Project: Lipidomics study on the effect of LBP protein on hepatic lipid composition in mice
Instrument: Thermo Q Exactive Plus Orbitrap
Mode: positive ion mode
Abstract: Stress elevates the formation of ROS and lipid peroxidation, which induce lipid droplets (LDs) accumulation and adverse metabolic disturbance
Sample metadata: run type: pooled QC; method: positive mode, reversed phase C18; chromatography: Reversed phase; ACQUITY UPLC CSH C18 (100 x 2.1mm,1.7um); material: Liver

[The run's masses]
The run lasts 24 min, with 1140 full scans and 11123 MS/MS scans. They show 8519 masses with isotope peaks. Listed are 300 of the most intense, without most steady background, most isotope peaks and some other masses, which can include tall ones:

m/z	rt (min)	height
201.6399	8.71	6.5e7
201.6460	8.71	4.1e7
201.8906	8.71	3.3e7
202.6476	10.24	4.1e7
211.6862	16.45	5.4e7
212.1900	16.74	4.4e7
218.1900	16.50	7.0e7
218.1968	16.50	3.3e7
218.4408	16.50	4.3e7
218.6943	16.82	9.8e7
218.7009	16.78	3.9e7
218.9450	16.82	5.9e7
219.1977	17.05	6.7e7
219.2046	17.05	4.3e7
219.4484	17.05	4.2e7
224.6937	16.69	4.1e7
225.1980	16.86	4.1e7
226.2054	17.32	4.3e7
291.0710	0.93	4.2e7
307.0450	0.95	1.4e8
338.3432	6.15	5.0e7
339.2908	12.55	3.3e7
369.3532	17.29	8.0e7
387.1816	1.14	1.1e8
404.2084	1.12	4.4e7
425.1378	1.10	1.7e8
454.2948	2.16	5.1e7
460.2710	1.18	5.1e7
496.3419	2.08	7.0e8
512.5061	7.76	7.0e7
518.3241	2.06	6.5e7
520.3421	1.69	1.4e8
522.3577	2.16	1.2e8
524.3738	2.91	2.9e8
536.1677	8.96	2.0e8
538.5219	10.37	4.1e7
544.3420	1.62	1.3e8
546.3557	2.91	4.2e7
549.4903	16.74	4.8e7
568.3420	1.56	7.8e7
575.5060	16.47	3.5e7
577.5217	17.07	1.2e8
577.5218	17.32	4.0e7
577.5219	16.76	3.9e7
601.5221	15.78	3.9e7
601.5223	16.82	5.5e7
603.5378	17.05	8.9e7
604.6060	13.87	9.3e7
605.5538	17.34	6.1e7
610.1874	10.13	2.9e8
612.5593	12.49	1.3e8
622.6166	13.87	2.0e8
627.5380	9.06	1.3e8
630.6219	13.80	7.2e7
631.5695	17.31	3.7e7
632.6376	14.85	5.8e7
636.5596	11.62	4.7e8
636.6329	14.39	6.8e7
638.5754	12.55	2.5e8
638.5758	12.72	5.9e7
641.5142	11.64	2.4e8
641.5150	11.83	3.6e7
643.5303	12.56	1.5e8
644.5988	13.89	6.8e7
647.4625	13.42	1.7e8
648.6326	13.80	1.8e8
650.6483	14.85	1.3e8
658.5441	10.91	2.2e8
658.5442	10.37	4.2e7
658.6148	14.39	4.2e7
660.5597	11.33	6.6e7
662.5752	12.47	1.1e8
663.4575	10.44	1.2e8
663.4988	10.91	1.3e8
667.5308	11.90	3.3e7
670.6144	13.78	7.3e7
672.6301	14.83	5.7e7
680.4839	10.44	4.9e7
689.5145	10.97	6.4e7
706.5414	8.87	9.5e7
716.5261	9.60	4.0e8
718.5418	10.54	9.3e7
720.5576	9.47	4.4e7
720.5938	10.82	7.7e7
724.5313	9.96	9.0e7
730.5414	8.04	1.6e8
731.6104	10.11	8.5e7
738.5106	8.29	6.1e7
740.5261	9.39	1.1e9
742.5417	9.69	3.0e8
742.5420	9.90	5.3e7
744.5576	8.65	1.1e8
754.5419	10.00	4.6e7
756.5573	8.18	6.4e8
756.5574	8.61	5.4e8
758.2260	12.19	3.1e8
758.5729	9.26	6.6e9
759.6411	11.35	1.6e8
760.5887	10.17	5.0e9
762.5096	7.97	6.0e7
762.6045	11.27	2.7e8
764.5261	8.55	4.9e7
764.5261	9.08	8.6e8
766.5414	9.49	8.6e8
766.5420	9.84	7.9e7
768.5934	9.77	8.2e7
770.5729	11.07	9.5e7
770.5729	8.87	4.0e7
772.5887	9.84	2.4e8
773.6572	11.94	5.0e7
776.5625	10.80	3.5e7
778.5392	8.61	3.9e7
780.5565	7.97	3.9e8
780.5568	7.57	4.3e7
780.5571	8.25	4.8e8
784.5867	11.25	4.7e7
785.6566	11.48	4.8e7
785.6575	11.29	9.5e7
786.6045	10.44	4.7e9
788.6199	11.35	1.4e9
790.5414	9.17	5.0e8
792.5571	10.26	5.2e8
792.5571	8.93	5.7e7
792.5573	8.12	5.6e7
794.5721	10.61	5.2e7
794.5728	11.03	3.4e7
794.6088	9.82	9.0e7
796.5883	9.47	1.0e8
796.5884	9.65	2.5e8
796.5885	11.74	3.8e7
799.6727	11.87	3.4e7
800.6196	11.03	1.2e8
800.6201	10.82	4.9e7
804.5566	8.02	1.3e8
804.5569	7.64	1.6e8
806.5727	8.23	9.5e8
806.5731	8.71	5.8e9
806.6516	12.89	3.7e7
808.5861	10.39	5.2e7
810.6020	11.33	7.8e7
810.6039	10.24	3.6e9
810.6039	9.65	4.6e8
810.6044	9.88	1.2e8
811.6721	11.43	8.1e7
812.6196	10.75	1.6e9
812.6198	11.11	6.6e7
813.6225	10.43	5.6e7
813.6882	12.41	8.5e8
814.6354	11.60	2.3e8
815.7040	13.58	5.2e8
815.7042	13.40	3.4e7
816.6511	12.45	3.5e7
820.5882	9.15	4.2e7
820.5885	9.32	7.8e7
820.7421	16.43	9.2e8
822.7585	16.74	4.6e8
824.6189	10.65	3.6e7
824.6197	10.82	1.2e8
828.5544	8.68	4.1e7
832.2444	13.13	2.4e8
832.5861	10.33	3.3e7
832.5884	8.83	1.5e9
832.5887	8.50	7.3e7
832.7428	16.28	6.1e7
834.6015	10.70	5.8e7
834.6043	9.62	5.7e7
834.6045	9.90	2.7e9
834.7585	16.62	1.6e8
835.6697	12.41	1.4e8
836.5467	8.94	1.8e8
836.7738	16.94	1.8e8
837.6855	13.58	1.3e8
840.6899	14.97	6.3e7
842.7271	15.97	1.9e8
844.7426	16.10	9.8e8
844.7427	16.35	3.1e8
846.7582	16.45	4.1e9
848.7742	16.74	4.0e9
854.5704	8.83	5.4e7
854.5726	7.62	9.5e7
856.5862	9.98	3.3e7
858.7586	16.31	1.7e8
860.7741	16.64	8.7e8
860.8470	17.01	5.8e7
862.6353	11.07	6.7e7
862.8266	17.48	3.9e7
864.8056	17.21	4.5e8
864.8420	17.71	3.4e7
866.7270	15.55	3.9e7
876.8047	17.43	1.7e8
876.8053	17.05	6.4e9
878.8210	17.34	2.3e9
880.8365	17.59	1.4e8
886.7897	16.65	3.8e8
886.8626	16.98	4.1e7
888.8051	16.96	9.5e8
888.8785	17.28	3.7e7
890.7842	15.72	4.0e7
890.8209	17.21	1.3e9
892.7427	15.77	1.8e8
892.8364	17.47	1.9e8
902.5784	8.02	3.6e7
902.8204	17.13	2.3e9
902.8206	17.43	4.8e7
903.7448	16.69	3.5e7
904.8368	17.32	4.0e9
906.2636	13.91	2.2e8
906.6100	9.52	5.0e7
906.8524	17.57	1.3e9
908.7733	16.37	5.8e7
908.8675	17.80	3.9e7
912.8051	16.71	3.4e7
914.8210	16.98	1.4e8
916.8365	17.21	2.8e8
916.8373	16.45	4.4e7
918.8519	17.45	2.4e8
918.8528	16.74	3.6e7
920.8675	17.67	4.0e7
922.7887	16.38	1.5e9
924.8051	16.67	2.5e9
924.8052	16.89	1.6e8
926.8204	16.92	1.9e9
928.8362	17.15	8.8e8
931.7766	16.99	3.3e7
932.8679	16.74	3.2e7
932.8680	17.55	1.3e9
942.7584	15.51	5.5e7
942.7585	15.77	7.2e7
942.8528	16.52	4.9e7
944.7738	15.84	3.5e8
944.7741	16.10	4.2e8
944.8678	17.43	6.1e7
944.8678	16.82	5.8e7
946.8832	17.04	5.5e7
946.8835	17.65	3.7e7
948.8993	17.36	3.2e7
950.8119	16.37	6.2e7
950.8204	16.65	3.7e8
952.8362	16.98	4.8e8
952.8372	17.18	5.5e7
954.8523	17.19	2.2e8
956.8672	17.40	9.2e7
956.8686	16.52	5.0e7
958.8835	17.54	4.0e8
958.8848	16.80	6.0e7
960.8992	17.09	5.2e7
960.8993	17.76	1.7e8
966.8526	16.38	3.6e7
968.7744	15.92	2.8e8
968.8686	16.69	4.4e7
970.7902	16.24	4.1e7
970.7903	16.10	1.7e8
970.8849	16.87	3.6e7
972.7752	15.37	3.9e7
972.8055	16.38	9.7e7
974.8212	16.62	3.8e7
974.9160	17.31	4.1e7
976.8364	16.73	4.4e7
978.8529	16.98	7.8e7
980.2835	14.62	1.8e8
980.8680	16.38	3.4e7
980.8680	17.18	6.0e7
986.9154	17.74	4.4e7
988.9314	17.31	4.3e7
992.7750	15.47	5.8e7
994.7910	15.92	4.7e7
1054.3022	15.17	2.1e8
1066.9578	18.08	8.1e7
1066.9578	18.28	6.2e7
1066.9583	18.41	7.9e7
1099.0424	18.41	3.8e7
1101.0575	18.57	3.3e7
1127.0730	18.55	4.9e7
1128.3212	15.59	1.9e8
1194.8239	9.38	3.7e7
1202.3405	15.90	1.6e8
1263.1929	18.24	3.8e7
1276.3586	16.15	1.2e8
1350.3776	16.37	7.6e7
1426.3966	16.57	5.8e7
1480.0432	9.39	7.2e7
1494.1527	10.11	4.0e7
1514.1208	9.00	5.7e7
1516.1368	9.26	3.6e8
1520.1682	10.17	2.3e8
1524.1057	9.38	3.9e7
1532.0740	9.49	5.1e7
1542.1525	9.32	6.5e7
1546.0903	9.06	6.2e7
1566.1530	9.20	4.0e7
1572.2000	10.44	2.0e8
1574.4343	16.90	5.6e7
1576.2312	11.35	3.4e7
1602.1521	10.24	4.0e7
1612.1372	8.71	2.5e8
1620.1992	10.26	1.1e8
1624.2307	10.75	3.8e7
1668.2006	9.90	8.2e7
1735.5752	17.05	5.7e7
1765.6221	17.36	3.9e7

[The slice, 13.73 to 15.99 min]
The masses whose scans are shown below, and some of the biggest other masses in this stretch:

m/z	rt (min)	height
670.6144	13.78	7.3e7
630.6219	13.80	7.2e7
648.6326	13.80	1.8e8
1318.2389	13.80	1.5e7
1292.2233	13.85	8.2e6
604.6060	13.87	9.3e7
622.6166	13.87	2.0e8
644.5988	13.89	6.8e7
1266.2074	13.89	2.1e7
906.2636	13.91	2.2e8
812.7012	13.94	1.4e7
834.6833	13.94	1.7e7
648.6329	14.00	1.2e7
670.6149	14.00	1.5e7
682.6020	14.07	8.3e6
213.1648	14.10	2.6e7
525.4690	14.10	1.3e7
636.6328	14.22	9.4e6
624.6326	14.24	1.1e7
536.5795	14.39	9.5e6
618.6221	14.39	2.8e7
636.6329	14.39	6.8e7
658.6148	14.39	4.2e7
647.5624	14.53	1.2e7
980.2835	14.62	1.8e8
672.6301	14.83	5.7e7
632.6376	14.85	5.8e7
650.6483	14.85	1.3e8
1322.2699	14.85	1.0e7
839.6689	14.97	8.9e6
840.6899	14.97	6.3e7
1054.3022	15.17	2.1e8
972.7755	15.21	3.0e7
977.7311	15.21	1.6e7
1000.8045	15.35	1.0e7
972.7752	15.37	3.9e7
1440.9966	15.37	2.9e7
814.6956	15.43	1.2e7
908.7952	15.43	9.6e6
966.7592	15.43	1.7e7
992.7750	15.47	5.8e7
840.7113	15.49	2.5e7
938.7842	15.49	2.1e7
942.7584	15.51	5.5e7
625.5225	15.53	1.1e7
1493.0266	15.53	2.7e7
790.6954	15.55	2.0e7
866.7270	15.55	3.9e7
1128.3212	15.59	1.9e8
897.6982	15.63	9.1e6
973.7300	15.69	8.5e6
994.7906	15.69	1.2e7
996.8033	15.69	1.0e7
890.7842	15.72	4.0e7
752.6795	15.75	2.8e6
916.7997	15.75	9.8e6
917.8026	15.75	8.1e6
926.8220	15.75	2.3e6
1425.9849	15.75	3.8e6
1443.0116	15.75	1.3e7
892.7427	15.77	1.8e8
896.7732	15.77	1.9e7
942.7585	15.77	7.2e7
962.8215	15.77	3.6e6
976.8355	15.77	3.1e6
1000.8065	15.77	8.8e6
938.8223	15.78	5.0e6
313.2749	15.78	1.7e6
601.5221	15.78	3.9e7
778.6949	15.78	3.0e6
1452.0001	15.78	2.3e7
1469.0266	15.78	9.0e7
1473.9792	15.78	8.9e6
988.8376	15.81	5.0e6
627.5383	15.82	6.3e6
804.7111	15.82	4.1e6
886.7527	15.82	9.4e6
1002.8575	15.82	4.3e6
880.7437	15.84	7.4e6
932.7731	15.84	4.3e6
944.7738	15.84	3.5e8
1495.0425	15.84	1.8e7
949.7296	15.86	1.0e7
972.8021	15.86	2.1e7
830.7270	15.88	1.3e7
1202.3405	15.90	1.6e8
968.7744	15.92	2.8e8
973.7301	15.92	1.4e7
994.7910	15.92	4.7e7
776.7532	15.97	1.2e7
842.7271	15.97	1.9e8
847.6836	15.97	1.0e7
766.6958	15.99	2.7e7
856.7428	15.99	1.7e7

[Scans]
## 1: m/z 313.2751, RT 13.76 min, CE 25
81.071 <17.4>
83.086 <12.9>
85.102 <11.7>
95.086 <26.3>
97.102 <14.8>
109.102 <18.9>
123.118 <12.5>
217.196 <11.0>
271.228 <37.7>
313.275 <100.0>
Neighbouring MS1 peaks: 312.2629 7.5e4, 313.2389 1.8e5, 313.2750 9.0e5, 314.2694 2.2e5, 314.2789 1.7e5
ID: Peaks explained: 109.102 C8H13+, 95.086 C7H11+, 81.071 C6H9+. Ion formula C19H37O3+; adduct and structure open. Confidence 0.99.

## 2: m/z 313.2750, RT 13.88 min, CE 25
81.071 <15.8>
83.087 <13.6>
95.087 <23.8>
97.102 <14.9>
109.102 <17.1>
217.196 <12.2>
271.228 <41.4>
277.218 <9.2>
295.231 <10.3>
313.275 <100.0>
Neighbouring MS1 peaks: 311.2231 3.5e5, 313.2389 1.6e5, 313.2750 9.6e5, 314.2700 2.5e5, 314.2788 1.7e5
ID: Assigned ions: 109.102 C8H13+, 95.087 C7H11+. Ion formula C19H37O3+; adduct and structure open. Confidence 0.99.

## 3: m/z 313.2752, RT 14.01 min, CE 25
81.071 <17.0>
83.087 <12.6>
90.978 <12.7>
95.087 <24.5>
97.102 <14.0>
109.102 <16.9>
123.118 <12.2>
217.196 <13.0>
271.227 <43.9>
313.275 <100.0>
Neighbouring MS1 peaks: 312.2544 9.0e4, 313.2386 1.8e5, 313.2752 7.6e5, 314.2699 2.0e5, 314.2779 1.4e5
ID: Assigned ions: 109.102 C8H13+, 97.102 C7H13+, 95.087 C7H11+, 81.071 C6H9+. Ion formula C19H37O3+; adduct and structure open. Confidence 0.99.

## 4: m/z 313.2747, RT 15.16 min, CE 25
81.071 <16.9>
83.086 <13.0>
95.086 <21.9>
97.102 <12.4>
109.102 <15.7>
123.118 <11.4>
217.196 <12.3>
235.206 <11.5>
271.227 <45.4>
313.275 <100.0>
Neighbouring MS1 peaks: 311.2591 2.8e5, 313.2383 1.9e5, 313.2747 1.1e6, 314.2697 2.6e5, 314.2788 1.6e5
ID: Fragment formulas: 217.196 C16H25+, 109.102 C8H13+, 97.102 C7H13+, 95.086 C7H11+, 83.086 C6H11+, 81.071 C6H9+. Ion formula C19H37O3+; adduct and structure open. Confidence 0.99.

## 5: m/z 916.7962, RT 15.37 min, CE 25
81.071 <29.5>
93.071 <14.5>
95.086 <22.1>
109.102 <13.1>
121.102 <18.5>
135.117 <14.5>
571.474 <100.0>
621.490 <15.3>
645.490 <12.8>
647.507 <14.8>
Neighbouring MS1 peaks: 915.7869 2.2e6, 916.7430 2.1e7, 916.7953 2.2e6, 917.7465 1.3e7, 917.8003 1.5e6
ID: Fragment formulas: 95.086 C7H11+, 81.071 C6H9+. Ion formula probably C57H106NO7+. Confidence 0.74. The spectrum may be mixed.

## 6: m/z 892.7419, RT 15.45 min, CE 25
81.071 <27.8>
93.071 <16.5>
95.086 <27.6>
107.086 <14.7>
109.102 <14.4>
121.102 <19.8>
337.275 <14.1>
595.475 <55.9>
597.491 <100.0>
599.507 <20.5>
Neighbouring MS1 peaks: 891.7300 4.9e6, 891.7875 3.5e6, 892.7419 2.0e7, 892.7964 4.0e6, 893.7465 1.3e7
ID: triacylglycerol; TG 54:8; C57H94O6; [M+NH4]+.

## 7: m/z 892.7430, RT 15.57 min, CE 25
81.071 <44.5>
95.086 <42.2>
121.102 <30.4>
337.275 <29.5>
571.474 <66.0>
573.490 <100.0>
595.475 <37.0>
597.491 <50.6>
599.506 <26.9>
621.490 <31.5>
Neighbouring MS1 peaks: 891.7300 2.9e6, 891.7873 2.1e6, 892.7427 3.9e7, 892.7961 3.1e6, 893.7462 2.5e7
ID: Fragment formulas: 597.491 C39H65O4+, 573.490 C37H65O4+, 81.071 C6H9+. Lipid: TG 54:8 (C57H94O6, [M+NH4]+).

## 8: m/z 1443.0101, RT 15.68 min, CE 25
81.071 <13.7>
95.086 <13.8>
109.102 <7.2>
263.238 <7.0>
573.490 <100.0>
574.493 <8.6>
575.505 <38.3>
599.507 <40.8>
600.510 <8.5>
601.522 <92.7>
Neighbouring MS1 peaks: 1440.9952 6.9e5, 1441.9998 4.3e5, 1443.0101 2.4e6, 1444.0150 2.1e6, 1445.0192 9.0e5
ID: Assigned product ions: 109.102 C8H13+, 95.086 C7H11+, 81.071 C6H9+. Ion formula C79H146NO17P2+; adduct and structure open. Some main peaks are unassigned, so the spectrum may be mixed.

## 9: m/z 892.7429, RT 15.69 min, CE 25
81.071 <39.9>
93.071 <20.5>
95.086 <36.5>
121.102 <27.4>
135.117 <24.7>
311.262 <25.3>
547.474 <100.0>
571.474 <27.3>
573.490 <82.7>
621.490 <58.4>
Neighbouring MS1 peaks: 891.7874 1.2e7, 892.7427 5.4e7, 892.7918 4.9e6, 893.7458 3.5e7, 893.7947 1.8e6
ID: Ion formula probably C55H99NNaO6+. Another ion of the same compound would help confirm this. Confidence 0.83.

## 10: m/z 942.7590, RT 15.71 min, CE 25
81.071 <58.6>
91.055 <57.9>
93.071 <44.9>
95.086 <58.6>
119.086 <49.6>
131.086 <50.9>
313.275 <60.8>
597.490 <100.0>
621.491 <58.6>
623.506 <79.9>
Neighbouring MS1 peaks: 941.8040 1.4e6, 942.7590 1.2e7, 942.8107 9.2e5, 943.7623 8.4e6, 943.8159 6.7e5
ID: Peaks explained: 623.506 C41H67O4+, 621.491 C41H65O4+, 131.086 C10H11+, 95.086 C7H11+, 91.055 C7H7+, 81.071 C6H9+. Ion formula C61H100NO6+; adduct and structure open. Confidence 1.00. Likely class: Glycerolipids.

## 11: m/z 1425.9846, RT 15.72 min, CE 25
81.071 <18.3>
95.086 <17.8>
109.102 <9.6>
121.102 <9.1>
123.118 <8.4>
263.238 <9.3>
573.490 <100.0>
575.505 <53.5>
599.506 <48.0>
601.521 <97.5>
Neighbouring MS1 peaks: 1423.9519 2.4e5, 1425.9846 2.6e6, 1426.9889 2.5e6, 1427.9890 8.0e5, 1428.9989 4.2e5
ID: Assigned ions: 109.102 C8H13+, 95.086 C7H11+, 81.071 C6H9+. Ion formula C79H143O17P2+; adduct and structure open. Some main peaks are unassigned, so the spectrum may be mixed.

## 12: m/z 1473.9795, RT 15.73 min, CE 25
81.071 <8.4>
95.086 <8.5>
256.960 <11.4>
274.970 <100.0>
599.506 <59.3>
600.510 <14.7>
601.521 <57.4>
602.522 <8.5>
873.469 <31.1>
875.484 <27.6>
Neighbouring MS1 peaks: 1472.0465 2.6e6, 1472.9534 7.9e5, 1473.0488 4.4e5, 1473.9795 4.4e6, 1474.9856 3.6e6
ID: Assigned ions: 95.086 C7H11+, 81.071 C6H9+. Likely the lipid CL 72:7 (C81H144O17P2, [M+Na]+). Some main peaks are unassigned, so the spectrum may be mixed.

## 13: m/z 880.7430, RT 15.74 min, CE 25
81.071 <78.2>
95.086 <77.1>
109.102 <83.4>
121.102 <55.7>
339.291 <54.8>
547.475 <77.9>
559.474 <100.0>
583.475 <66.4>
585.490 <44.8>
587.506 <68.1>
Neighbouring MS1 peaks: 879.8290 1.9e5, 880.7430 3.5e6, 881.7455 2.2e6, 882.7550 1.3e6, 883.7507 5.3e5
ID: Assigned ions: 587.506 C38H67O4+, 583.475 C38H63O4+, 547.475 C35H63O4+, 109.102 C8H13+, 95.086 C7H11+, 81.071 C6H9+. Level 3: TG 53:7 | C56H94O6 | [M+NH4]+. Only the total of carbons and double bonds is known.

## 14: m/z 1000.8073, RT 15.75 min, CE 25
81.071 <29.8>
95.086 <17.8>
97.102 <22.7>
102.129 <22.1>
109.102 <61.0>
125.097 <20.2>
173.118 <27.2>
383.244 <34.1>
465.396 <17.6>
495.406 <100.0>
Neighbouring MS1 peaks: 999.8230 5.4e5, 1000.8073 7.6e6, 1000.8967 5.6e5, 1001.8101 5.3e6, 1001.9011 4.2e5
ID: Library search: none. No confident formula. Small ions: 109.102 C8H13+, 102.129 C6H16N+, 97.102 C7H13+, 95.086 C7H11+, 81.071 C6H9+.

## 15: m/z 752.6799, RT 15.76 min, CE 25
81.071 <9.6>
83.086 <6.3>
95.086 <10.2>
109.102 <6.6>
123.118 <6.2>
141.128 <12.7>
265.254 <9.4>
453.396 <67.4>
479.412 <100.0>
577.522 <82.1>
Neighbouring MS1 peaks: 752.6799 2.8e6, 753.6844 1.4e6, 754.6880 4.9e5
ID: Assigned product ions: 577.522 C37H69O4+, 479.412 C30H55O4+, 453.396 C28H53O4+, 141.128 C9H17O+. [M+NH4]+ of TG 43:1, C46H86O6 (rule-based lipid annotation). Sum composition; the individual chains are not resolved.

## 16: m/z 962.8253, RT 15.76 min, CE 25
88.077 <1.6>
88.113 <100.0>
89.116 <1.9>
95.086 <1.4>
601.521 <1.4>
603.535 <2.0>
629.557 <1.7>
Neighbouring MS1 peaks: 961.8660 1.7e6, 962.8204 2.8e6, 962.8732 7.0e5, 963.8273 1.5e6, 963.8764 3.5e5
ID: Ion formula probably C62H108NO6+. Confidence 0.79.

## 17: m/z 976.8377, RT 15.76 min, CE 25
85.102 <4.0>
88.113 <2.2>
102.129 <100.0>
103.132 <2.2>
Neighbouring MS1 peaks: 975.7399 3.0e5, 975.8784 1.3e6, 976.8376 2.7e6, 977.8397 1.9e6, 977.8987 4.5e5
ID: Ion formula probably C63H110NO6+. Confidence 0.83.

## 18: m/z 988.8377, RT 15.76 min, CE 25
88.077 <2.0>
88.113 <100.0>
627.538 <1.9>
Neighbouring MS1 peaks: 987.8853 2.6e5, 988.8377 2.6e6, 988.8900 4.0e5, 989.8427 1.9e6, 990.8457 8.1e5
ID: Ion formula probably C64H110NO6+. A better scan would help confirm this. Confidence 0.79.

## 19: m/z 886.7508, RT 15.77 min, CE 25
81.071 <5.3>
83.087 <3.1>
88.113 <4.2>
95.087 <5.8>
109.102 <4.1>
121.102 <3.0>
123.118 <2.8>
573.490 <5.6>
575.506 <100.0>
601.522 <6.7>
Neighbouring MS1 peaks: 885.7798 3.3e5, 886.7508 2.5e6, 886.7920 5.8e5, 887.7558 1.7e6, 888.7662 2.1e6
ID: Ion formula C53H101NNaO7+; adduct and structure open. Another ion of the same compound would help confirm this. Confidence 0.94.

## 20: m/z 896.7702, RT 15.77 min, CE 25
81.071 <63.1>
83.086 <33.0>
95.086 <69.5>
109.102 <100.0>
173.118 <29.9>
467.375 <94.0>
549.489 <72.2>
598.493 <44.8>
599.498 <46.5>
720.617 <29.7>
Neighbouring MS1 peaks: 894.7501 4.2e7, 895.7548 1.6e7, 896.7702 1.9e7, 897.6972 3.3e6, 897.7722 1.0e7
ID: Ion formula C57H102NO6+; adduct and structure open. Confidence 0.97. Likely class: Glycerolipids. A better scan would help confirm this.

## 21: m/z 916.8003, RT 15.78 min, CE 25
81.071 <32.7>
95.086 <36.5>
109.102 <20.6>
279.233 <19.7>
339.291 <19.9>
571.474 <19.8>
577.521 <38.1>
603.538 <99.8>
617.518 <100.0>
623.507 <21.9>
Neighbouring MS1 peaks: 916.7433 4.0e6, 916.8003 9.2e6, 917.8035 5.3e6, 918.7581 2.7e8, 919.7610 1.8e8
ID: Assigned product ions: 617.518 C39H69O5+, 603.538 C39H71O4+, 95.086 C7H11+. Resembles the [M+NH4]+ spectrum of TG 54:4 (m/z 900.8015); the precursor differs by +O. So [M+NH4]+ of C57H102O7. The formula is firmer than the structure.

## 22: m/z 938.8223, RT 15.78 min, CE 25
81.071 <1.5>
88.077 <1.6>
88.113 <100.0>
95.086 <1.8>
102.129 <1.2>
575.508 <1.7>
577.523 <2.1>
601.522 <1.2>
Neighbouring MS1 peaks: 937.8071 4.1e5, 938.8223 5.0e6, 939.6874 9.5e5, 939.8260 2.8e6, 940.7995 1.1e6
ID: Ion formula probably C60H108NO6+. Confidence 0.58.

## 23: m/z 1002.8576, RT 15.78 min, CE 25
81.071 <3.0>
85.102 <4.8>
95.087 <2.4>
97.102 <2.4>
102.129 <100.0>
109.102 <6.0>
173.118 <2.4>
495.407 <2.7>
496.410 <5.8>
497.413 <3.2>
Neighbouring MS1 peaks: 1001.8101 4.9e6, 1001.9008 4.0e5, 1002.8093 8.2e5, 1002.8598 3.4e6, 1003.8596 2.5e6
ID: Ion formula probably C65H112NO6+. A better scan would help confirm this. Confidence 0.83.

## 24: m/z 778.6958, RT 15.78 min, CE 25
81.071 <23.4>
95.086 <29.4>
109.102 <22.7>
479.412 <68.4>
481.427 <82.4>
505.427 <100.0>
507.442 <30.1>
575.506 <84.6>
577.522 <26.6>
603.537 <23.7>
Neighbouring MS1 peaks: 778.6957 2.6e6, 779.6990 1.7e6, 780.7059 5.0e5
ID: Peaks explained: 603.537 C39H71O4+, 577.522 C37H69O4+, 479.412 C30H55O4+, 95.086 C7H11+. triacylglycerol; TG 45:2; C48H88O6; [M+NH4]+.

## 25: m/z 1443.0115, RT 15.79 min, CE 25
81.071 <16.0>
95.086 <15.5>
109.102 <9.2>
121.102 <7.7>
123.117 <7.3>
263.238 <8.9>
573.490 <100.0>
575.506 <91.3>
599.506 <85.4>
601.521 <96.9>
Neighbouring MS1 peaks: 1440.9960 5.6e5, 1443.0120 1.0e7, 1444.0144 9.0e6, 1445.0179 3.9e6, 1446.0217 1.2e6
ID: Fragments: 121.102 C9H13+, 109.102 C8H13+, 95.086 C7H11+, 81.071 C6H9+. Ion formula C79H146NO17P2+; adduct and structure open. Some main peaks are unassigned, so the spectrum may be mixed.

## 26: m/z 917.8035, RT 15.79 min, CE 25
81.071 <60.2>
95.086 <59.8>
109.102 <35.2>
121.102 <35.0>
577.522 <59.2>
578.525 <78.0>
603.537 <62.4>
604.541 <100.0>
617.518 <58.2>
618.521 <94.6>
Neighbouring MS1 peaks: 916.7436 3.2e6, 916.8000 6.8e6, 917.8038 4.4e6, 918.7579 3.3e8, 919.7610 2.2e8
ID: Ion formula probably C57H106NO7+. What was isolated is the M+1 isotope of that ion. Confidence 0.79.

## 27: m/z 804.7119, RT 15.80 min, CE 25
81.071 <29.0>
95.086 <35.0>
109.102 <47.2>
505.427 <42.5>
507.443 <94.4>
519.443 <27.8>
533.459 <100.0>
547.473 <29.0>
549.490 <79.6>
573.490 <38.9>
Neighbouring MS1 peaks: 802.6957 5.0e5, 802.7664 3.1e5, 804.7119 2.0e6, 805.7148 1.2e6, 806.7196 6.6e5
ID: Peaks explained: 533.459 C34H61O4+, 507.443 C32H59O4+. Lipid: TG 47:3 (C50H90O6, [M+NH4]+).

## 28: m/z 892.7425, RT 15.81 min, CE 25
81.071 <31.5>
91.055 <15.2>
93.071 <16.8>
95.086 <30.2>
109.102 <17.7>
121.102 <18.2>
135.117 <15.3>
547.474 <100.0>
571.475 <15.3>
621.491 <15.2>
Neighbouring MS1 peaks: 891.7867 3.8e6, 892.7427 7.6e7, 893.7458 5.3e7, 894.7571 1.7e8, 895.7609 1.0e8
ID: Assigned ions: 121.102 C9H13+, 95.086 C7H11+, 81.071 C6H9+. triacylglycerol; TG 54:8; C57H94O6; [M+NH4]+.

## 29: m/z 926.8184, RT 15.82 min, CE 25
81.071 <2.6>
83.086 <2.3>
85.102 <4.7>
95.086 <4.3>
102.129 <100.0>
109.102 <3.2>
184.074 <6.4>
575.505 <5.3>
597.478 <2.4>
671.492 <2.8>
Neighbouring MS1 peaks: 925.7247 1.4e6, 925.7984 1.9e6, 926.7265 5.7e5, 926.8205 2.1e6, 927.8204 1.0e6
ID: Fragments: 95.086 C7H11+, 85.102 C6H13+. Ion formula probably C59H108NO6+. Confidence 0.87. Likely class: Glycerolipids.

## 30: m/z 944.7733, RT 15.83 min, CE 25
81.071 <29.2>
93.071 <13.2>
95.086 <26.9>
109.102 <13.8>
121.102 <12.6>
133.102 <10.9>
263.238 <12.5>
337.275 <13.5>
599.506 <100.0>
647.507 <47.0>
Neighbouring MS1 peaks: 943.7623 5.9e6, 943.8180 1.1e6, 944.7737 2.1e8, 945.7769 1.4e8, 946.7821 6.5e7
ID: Fragment formulas: 647.507 C43H67O4+, 599.506 C39H67O4+, 109.102 C8H13+, 95.086 C7H11+, 93.071 C7H9+, 81.071 C6H9+. Level 3: TG 58:10 | C61H98O6 | [M+NH4]+. Only the total of carbons and double bonds is known.

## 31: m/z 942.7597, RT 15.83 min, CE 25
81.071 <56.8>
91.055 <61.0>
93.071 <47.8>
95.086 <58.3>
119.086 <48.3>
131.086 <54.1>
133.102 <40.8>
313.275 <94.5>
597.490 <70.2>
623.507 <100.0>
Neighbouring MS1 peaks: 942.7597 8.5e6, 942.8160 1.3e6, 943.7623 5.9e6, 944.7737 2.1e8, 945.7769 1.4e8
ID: Assigned ions: 623.507 C41H67O4+, 131.086 C10H11+, 119.086 C9H11+, 95.086 C7H11+, 91.055 C7H7+, 81.071 C6H9+. Ion C61H100NO6+, likely [M+NH4]+ of C61H96O6; structure open. Confidence 0.99. Likely class: Glycerolipids.

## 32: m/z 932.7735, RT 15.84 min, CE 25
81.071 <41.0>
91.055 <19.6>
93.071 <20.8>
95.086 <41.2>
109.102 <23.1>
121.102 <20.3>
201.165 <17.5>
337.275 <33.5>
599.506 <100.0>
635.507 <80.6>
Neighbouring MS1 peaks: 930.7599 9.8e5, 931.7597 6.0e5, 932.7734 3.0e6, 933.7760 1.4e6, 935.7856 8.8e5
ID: Fragment formulas: 635.507 C42H67O4+, 599.506 C39H67O4+, 109.102 C8H13+, 95.086 C7H11+, 93.071 C7H9+, 81.071 C6H9+. triacylglycerol; TG 57:9; C60H98O6; [M+NH4]+. Only the total of carbons and double bonds is known.

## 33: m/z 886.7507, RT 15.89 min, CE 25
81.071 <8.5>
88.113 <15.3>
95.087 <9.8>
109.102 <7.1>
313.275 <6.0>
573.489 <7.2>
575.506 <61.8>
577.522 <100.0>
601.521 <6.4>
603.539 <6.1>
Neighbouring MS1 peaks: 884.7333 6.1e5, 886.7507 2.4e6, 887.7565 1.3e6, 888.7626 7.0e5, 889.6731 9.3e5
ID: Peaks explained: 603.539 C39H71O4+, 577.522 C37H69O4+, 575.506 C37H67O4+, 109.102 C8H13+, 95.087 C7H11+, 81.071 C6H9+. Ion formula probably C55H100NO7+. Confidence 0.83. Likely class: Glycerolipids.

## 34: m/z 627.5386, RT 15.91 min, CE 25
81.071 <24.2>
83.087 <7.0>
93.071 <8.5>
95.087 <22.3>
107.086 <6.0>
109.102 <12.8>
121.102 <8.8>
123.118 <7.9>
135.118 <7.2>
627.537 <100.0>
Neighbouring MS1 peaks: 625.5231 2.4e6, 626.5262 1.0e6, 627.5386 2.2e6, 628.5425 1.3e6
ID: Assigned product ions: 95.087 C7H11+, 81.071 C6H9+. Ion C41H71O4+, likely [M+H-H2O]+ of C41H72O5; structure open. Confidence 0.84. Likely class: Glycerolipids.

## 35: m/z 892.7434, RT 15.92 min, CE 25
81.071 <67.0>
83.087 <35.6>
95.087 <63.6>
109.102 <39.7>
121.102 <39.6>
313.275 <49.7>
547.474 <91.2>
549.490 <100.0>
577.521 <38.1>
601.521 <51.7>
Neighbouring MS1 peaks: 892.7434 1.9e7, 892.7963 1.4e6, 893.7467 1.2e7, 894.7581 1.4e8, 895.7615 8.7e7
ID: Assigned product ions: 549.490 C35H65O4+, 81.071 C6H9+. Level 3: TG 54:8 | C57H94O6 | [M+NH4]+. Sum composition; the individual chains are not resolved.

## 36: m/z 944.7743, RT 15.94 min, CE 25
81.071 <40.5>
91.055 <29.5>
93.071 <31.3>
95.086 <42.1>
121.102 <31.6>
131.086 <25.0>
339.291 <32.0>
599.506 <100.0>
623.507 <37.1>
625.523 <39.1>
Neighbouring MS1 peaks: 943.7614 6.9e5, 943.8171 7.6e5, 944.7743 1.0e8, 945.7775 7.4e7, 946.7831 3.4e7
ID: Fragment formulas: 599.506 C39H67O4+, 95.086 C7H11+, 81.071 C6H9+. triacylglycerol; TG 58:10; C61H98O6; [M+NH4]+.

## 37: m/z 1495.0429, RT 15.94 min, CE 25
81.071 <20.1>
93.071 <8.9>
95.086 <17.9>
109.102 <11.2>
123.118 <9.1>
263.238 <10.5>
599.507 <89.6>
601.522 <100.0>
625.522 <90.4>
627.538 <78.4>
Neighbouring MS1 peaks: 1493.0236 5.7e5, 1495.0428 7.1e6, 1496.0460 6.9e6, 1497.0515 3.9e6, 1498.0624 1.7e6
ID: Fragment formulas: 95.086 C7H11+, 81.071 C6H9+. Ion formula probably C83H150NO17P2+. Some main peaks are unassigned, so the spectrum may be mixed.

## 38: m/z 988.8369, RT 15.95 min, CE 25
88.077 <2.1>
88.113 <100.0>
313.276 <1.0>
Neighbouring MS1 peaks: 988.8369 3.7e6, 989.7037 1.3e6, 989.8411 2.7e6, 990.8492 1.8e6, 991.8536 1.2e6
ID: Ion formula probably C64H110NO6+. A better scan would help confirm this. Confidence 0.79.

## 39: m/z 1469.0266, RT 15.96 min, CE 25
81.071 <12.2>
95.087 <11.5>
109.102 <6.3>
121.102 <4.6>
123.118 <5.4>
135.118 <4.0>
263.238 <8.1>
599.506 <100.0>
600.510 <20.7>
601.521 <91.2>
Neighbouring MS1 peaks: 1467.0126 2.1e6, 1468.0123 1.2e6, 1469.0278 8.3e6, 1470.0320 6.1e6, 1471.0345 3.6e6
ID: This mass peaks at the same time as that of scan 12, and together they fit one molecule, C81H144O17P2, as [M+Na]+ there and [M+NH4]+ here. The ion is then C81H148NO17P2+.

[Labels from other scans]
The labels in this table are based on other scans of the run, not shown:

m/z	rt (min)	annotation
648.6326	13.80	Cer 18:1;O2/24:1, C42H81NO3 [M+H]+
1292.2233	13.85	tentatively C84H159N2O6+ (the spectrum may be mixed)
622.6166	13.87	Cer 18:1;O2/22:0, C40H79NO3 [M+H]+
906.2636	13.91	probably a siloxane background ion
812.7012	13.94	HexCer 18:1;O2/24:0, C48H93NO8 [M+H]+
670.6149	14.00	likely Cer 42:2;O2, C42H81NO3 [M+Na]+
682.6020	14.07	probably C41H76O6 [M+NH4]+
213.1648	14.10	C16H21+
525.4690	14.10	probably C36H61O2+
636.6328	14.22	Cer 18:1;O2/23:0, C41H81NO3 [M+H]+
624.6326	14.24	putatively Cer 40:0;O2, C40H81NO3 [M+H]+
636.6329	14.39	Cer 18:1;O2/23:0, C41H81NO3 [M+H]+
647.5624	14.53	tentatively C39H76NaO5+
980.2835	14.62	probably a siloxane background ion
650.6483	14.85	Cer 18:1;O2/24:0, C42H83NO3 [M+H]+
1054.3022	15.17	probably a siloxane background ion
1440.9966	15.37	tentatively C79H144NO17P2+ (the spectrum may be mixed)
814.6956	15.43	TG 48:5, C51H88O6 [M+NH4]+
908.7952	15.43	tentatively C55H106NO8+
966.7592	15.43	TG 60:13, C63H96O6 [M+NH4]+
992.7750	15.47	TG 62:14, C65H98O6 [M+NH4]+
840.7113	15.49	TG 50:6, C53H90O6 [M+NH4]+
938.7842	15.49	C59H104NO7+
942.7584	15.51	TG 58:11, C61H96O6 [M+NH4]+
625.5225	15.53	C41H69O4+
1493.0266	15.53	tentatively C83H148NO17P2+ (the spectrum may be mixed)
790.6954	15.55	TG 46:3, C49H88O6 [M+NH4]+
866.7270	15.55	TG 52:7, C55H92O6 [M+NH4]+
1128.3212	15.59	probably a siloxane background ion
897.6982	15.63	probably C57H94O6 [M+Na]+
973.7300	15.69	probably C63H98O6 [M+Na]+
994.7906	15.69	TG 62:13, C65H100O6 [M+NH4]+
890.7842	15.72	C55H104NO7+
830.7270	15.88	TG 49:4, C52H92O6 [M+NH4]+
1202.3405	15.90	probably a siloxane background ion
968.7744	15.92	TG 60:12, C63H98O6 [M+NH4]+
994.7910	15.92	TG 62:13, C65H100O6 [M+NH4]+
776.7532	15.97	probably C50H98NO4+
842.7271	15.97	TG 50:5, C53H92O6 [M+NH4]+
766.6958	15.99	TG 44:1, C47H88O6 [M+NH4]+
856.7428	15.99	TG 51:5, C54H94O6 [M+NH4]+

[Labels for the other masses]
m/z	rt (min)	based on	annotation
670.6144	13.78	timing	probably [M+Na]+ of the molecule that gives 648.6326 (Cer 18:1;O2/24:1)
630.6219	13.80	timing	probably [M+H-H2O]+ of the molecule that gives 648.6326 (Cer 18:1;O2/24:1)
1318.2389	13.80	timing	probably [2M+Na]+ of the molecule that gives 648.6326 (Cer 18:1;O2/24:1)
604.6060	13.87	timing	probably [M+H-H2O]+ of the molecule that gives 622.6166 (Cer 18:1;O2/22:0)
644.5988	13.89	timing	probably [M+Na]+ of the molecule that gives 622.6166 (Cer 18:1;O2/22:0)
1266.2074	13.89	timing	probably [2M+Na]+ of the molecule that gives 622.6166 (Cer 18:1;O2/22:0)
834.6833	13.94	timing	probably [M+Na]+ of the molecule that gives 812.7012 (HexCer 18:1;O2/24:0)
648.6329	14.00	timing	probably [M+H]+ of the molecule that gives 670.6149 (likely Cer 42:2;O2)
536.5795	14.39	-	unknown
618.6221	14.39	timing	probably [M+H-H2O]+ of the molecule that gives 636.6329 (Cer 18:1;O2/23:0)
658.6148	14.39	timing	probably [M+Na]+ of the molecule that gives 636.6329 (Cer 18:1;O2/23:0)
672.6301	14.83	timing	probably [M+Na]+ of the molecule that gives 650.6483 (Cer 18:1;O2/24:0)
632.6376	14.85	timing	probably [M+H-H2O]+ of the molecule that gives 650.6483 (Cer 18:1;O2/24:0)
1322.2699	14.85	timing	probably [2M+Na]+ of the molecule that gives 650.6483 (Cer 18:1;O2/24:0)
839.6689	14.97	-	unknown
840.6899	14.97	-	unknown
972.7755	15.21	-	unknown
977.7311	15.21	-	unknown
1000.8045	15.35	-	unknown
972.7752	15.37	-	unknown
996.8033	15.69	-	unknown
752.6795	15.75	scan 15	TG 43:1, C46H86O6 [M+NH4]+
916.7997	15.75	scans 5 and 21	probably C57H102O7 [M+NH4]+
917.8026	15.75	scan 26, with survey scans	probably an isotope peak of 916.7997
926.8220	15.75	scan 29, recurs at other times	tentatively C59H108NO6+ (perhaps background, or a peak's tail)
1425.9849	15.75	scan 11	probably C79H143O17P2+ (the spectrum may be mixed)
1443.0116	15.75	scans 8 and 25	probably C79H146NO17P2+ (the spectrum may be mixed)
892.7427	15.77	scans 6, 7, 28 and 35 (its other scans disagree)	TG 54:8, C57H94O6 [M+NH4]+
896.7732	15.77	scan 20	probably C57H102NO6+
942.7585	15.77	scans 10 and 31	probably C61H96O6 [M+NH4]+
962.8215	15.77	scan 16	tentatively C62H108NO6+
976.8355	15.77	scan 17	tentatively C63H110NO6+
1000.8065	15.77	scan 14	unknown
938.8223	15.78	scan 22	tentatively C60H108NO6+
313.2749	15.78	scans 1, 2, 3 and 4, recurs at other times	C19H37O3+ (perhaps background, or a peak's tail)
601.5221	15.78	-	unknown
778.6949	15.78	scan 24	TG 45:2, C48H88O6 [M+NH4]+
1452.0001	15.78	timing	probably [M+H]+ of the molecule that gives 1473.9792 (likely CL 72:7)
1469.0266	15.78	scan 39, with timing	probably [M+NH4]+ of the molecule that gives 1473.9792 (likely CL 72:7)
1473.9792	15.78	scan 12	likely CL 72:7, C81H144O17P2 [M+Na]+ (the spectrum may be mixed)
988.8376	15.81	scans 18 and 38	tentatively C64H110NO6+
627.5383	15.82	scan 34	probably C41H72O5 [M+H-H2O]+
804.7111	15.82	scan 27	TG 47:3, C50H90O6 [M+NH4]+
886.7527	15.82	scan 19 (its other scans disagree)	probably C53H101NNaO7+
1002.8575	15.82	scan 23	tentatively C65H112NO6+
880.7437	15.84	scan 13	TG 53:7, C56H94O6 [M+NH4]+
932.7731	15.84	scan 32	TG 57:9, C60H98O6 [M+NH4]+
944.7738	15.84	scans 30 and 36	TG 58:10, C61H98O6 [M+NH4]+
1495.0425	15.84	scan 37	tentatively C83H150NO17P2+ (the spectrum may be mixed)
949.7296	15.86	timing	probably [M+Na]+ of the molecule that gives 944.7738 (TG 58:10)
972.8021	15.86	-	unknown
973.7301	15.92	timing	probably [M+Na]+ of the molecule that gives 968.7744 (TG 60:12)
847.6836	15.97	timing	probably [M+Na]+ of the molecule that gives 842.7271 (TG 50:5)

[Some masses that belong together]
- At 13.80 min, 4 masses probably come from one molecule, Cer 18:1;O2/24:1 (C42H81NO3): 648.6326 [M+H]+, 670.6144 [M+Na]+, 630.6219 [M+H-H2O]+ and 1318.2389 [2M+Na]+.
- At 13.87 min, 4 masses probably come from one molecule, Cer 18:1;O2/22:0 (C40H79NO3): 622.6166 [M+H]+, 644.5988 [M+Na]+, 604.6060 [M+H-H2O]+ and 1266.2074 [2M+Na]+.
- At 13.94 min, 2 masses probably come from one molecule, HexCer 18:1;O2/24:0 (C48H93NO8): 812.7012 [M+H]+ and 834.6833 [M+Na]+.
- At 14.00 min, 2 masses probably come from one molecule, likely Cer 42:2;O2 (C42H81NO3): 670.6149 [M+Na]+ and 648.6329 [M+H]+.
- At 14.39 min, 3 masses probably come from one molecule, Cer 18:1;O2/23:0 (C41H81NO3): 636.6329 [M+H]+, 658.6148 [M+Na]+ and 618.6221 [M+H-H2O]+.
- At 14.85 min, 4 masses probably come from one molecule, Cer 18:1;O2/24:0 (C42H83NO3): 650.6483 [M+H]+, 672.6301 [M+Na]+, 632.6376 [M+H-H2O]+ and 1322.2699 [2M+Na]+.
- At 15.78 min, 3 masses probably come from one molecule, likely CL 72:7 (C81H144O17P2): 1473.9792 [M+Na]+, 1452.0001 [M+H]+ and 1469.0266 [M+NH4]+.
- At 15.84 min, 2 masses probably come from one molecule, TG 58:10 (C61H98O6): 944.7738 [M+NH4]+ and 949.7296 [M+Na]+.
- At 15.92 min, 2 masses probably come from one molecule, TG 60:12 (C63H98O6): 968.7744 [M+NH4]+ and 973.7301 [M+Na]+.
- At 15.97 min, 2 masses probably come from one molecule, TG 50:5 (C53H92O6): 842.7271 [M+NH4]+ and 847.6836 [M+Na]+.